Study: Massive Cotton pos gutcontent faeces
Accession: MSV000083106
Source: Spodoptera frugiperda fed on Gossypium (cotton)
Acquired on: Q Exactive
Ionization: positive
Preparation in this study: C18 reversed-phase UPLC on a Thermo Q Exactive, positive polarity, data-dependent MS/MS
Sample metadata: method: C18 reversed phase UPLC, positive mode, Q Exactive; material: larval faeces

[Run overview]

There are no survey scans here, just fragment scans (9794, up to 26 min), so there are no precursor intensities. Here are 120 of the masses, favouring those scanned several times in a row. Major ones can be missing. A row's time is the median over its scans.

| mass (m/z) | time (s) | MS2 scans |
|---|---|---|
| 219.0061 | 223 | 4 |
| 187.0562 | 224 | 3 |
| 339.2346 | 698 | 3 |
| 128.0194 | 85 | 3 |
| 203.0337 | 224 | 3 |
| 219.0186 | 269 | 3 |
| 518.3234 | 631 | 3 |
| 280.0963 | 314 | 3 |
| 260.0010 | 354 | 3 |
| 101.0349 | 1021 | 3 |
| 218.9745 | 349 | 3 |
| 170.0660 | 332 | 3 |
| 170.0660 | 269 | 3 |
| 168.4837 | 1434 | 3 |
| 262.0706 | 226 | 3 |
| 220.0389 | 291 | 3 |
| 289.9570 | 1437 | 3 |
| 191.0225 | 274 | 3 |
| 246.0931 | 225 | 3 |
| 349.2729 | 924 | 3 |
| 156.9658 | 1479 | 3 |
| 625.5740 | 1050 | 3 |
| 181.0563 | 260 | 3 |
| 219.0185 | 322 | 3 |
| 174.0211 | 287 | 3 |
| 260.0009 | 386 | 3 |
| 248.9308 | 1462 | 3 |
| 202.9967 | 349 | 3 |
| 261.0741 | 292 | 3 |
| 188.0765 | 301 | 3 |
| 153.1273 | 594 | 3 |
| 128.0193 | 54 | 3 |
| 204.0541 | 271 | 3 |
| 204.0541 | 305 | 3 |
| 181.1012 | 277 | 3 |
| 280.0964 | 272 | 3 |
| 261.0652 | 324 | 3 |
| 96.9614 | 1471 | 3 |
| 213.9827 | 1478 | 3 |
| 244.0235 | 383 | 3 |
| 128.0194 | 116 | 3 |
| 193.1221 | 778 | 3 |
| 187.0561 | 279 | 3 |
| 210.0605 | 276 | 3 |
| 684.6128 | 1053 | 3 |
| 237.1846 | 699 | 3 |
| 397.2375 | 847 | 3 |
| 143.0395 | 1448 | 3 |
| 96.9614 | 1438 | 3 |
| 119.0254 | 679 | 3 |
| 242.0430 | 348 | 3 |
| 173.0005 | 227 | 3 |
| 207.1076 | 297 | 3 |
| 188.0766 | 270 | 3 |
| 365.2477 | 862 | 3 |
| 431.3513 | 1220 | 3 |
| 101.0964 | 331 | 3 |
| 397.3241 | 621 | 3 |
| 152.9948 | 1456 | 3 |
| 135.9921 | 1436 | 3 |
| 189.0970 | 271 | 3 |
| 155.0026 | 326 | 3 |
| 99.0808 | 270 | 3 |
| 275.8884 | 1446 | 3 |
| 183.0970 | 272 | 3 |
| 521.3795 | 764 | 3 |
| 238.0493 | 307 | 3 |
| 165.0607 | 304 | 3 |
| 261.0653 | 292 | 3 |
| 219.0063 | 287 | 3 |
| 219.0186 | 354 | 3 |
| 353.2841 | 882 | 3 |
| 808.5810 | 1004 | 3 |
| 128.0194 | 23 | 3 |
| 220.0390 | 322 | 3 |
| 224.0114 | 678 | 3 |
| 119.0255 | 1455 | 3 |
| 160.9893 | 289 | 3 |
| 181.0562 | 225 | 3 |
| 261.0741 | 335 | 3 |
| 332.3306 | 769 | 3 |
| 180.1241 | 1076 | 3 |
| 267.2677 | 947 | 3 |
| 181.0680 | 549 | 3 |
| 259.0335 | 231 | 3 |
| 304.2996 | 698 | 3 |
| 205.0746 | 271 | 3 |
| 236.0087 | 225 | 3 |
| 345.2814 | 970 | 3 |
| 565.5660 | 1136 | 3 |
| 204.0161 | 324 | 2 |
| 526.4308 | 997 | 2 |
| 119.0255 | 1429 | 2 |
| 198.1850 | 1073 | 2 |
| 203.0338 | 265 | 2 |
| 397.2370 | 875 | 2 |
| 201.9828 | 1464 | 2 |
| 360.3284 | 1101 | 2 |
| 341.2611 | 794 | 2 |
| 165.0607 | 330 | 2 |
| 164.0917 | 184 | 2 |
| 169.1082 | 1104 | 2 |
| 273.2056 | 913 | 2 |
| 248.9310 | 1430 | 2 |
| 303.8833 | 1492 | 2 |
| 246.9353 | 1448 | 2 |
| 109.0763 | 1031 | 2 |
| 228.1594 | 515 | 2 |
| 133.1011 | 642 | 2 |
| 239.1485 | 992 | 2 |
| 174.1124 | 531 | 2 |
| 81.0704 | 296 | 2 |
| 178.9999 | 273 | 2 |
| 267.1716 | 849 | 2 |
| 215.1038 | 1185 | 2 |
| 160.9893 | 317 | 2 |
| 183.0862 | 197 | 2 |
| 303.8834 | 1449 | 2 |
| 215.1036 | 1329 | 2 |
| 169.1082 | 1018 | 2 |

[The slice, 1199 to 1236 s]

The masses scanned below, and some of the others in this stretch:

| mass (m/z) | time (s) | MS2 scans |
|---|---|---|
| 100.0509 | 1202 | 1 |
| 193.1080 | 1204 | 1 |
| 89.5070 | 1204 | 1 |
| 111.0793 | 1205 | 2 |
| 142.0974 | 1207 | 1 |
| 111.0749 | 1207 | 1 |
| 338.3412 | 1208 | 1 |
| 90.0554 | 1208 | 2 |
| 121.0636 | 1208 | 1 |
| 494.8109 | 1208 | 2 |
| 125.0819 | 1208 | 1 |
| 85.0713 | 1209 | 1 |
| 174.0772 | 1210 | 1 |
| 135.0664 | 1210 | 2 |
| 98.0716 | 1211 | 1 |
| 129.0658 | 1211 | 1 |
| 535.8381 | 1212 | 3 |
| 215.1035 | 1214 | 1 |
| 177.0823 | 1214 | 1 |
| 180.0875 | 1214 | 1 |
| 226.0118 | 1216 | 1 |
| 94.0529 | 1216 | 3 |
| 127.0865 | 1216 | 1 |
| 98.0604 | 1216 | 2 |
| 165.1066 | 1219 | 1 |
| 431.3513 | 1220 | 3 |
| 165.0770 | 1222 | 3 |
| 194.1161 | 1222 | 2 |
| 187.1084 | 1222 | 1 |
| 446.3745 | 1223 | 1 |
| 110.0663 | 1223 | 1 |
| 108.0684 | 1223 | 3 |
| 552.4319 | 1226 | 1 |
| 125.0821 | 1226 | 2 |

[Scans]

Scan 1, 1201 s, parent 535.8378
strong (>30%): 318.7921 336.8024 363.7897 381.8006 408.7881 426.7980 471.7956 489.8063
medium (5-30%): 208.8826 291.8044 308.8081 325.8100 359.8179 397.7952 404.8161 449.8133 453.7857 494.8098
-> Likely inorganic or metal-containing ion.

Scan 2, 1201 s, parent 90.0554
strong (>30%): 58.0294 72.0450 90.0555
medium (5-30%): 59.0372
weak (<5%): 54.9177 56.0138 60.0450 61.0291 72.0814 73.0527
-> Neutral losses: H2O to 72.0450, CH4O to 58.0294. C3H8NO2+; most likely C3H7NO2 as [M+H]+. No structure assigned.
Chance of each structure for C3H7NO2 [M+H]+: Alanine, CC(N)C(=O)O, p=22%; methoxyacetamide, COCC(N)=O, p=3%; 2-aminocyclopropane-1,1-diol, NC1CC1(O)O, p=3%; not listed, p=72%

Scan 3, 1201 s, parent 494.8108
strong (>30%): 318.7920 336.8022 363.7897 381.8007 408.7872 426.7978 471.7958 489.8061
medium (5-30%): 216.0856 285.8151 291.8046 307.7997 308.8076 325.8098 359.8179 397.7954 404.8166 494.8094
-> Likely inorganic or metal-containing ion.

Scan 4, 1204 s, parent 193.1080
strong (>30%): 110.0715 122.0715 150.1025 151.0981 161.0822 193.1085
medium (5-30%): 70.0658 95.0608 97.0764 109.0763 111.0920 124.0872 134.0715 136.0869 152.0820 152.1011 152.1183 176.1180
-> Neutral losses: CH4O to 161.0822, C2H2O to 151.0981, HNCO to 150.1025. Ion formula probably C9H13N4O+.

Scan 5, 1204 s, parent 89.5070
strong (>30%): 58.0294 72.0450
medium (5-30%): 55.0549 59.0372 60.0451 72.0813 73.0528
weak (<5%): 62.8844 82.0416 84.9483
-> No formula scored well. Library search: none.

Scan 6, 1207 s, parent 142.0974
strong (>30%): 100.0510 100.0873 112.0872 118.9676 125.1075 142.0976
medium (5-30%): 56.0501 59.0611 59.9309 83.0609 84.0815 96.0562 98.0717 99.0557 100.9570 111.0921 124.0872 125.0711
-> Neutral losses: CH2O to 112.0872, C2H2O to 100.0873, C3H6 to 100.0510, C2H6O to 96.0562. The ion is C6H12N3O+.

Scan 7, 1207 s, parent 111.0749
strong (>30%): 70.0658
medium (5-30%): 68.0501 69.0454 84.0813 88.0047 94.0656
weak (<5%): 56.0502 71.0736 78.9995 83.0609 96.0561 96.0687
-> No formula scored well. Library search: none.

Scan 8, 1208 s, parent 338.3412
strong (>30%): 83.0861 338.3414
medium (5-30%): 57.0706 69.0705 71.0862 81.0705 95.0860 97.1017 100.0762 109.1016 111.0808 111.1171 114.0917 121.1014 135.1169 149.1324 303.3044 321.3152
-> Neutral losses: NH3 to 321.3152, H2O + NH3 to 303.3044. C22H44NO+; most likely C22H43NO as [M+H]+. No structure assigned. Class: Fatty Acyls.

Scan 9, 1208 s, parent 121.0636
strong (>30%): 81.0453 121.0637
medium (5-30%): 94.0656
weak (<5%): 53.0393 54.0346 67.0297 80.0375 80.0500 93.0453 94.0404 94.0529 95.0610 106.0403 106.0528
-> Low-mass fragments fit 81.0453 C4H5N2+. No formula scored well. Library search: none.

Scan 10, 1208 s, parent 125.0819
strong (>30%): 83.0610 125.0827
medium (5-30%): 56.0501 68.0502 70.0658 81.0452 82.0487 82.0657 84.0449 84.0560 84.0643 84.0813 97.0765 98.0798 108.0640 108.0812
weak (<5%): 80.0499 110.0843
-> Low-mass fragments fit 97.0765 C5H9N2+, 84.0560 C3H6N3+, 83.0610 C4H7N2+, 82.0657 C5H8N+, 56.0501 C3H6N+. Tentative formulas, best first: C5H9N4+, score 0.47. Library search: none.

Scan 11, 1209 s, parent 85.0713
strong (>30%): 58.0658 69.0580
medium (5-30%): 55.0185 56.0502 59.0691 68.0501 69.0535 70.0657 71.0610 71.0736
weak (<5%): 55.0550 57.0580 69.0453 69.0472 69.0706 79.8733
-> No formula scored well. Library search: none.

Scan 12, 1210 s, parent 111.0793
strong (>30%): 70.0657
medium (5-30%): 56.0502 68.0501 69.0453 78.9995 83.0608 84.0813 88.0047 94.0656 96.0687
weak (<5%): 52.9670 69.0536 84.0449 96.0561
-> Low-mass fragments fit 83.0608 C4H7N2+, 70.0657 C4H8N+, 69.0453 C3H5N2+, 68.0501 C4H6N+, 56.0502 C3H6N+. No formula scored well. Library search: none.

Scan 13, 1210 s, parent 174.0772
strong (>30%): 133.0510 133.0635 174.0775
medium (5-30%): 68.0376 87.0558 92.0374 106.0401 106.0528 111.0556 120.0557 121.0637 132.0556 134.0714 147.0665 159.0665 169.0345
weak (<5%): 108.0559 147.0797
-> Neutral losses: HCN to 147.0665. Ion formula probably C8H8N5+. This spectrum alone may not be enough to confirm it.

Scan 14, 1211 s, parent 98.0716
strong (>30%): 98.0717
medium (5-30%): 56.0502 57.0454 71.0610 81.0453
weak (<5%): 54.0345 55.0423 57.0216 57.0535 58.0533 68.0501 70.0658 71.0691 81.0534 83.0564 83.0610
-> Neutral losses: NH3 to 81.0453, HCN to 71.0610. Low-mass fragments fit 81.0453 C4H5N2+, 71.0610 C3H7N2+, 57.0454 C2H5N2+, 56.0502 C3H6N+, 54.0345 C3H4N+. Tentative formulas, best first: C4H8N3+, score 0.87. If right, neutral C4H7N3, [M+H]+. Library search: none.

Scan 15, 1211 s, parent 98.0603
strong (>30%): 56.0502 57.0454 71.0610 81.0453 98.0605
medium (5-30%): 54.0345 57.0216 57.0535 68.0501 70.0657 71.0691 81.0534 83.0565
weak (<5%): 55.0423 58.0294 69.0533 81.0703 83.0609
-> Neutral losses: CO to 70.0657, C2H2O to 56.0502. Low-mass fragments fit 70.0657 C4H8N+, 68.0501 C4H6N+, 57.0454 C2H5N2+, 56.0502 C3H6N+, 54.0345 C3H4N+. No formula scored well. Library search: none.

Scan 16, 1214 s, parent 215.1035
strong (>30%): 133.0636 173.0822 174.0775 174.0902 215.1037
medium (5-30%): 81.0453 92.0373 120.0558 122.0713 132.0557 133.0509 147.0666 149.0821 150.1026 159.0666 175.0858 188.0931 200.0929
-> Neutral losses: HCN to 188.0931. Ion formula probably C10H11N6+. This spectrum alone may not be enough to confirm it.

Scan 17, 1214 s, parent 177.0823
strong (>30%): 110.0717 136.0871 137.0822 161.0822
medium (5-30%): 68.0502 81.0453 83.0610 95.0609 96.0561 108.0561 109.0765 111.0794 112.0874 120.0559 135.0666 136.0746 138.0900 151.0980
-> Low-mass fragments fit 112.0874 C5H10N3+, 83.0610 C4H7N2+, 68.0502 C4H6N+. No formula scored well. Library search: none.

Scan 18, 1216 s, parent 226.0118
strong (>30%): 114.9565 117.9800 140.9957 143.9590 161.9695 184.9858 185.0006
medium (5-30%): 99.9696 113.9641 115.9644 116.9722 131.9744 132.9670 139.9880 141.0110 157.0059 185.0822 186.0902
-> Likely inorganic or metal-containing ion.

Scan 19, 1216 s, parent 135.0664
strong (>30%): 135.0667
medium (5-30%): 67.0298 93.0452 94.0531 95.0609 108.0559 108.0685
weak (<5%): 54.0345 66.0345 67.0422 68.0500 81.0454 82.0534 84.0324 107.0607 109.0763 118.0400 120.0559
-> Neutral losses: HCN to 108.0559. C6H7N4+; most likely C6H6N4 as [M+H]+. No structure assigned.

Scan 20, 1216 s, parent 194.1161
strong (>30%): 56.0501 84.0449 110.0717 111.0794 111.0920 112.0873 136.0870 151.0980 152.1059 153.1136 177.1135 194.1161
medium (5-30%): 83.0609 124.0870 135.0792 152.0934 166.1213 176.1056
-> Neutral losses: H2O to 176.1056, CO to 166.1213, C2H2O to 152.1059. Low-mass fragments fit 153.1136 C7H13N4+, 152.0934 C6H10N5+, 136.0870 C7H10N3+, 84.0449 C4H6NO+, 56.0501 C3H6N+. No formula scored well. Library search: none.

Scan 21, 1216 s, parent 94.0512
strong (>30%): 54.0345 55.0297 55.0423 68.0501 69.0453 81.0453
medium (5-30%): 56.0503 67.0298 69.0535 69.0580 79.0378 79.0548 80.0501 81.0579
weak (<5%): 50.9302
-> Low-mass fragments fit 81.0453 C4H5N2+, 80.0501 C5H6N+, 67.0298 C3H3N2+, 55.0297 C2H3N2+, 54.0345 C3H4N+. No formula scored well. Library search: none.

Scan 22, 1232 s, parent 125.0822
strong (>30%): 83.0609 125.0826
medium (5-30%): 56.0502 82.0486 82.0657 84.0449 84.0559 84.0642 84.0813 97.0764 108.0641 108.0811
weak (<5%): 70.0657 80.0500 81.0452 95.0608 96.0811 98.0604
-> Low-mass fragments fit 108.0811 C7H10N+, 97.0764 C5H9N2+, 84.0813 C5H10N+, 83.0609 C4H7N2+, 82.0657 C5H8N+. Tentative formulas, best first: C5H9N4+, score 0.41. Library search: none.

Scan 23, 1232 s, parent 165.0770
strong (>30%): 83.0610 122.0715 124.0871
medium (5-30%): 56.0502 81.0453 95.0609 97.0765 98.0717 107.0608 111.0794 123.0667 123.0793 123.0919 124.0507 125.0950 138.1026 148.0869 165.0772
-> Neutral losses: C2H2O to 123.0667, HNCO to 122.0715. C7H9N4O+; most likely C7H8N4O as [M+H]+. No structure assigned.

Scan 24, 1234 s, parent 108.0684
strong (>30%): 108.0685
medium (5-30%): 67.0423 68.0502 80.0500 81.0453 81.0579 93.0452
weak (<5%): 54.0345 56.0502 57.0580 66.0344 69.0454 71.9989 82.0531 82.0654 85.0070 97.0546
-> Neutral losses: HCN to 81.0579. Low-mass fragments fit 93.0452 C5H5N2+, 81.0453 C4H5N2+, 80.0500 C5H6N+, 68.0502 C4H6N+, 66.0344 C4H4N+. No formula scored well. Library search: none.

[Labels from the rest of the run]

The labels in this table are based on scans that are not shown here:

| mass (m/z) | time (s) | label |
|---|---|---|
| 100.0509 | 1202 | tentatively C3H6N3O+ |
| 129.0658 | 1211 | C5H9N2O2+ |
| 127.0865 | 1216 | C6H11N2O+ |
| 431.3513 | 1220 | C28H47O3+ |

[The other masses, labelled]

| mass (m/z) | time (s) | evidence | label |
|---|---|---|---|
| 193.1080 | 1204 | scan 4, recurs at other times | tentatively C9H13N4O+ (perhaps background, or a peak's tail) |
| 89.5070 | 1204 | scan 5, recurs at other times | unknown (perhaps background, or a peak's tail) |
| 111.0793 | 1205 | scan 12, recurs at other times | unknown (perhaps background, or a peak's tail) |
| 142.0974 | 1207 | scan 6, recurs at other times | C6H12N3O+ (perhaps background, or a peak's tail) |
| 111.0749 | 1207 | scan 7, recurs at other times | unknown (perhaps background, or a peak's tail) |
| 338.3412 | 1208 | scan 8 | probably C22H43NO [M+H]+ |
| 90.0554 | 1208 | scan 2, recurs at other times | probably C3H7NO2 [M+H]+ (perhaps background, or a peak's tail) |
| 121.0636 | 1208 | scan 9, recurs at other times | unknown (perhaps background, or a peak's tail) |
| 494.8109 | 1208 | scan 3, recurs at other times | probably an inorganic or metal-containing ion (perhaps background, or a peak's tail) |
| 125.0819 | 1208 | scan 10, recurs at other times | unknown (perhaps background, or a peak's tail) |
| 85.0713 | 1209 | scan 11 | unknown |
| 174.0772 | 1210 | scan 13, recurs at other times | tentatively C8H8N5+ (perhaps background, or a peak's tail) |
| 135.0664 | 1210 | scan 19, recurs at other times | probably C6H6N4 [M+H]+ (perhaps background, or a peak's tail) |
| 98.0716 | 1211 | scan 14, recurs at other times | unknown (perhaps background, or a peak's tail) |
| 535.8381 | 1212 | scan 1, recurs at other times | probably an inorganic or metal-containing ion (perhaps background, or a peak's tail) |
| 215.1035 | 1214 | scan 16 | tentatively C10H11N6+ |
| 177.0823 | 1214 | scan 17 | unknown |
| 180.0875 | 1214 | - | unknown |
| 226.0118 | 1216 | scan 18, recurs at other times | probably an inorganic or metal-containing ion (perhaps background, or a peak's tail) |
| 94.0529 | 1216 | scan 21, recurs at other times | unknown (perhaps background, or a peak's tail) |
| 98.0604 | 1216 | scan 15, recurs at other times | unknown (perhaps background, or a peak's tail) |
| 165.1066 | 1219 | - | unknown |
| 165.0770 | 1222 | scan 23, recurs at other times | probably C7H8N4O [M+H]+ (perhaps background, or a peak's tail) |
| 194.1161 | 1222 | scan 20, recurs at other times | unknown (perhaps background, or a peak's tail) |
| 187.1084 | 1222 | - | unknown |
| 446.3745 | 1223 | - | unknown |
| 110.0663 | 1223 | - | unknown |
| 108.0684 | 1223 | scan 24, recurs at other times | unknown (perhaps background, or a peak's tail) |
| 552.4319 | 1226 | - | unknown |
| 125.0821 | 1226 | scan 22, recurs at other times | unknown (perhaps background, or a peak's tail) |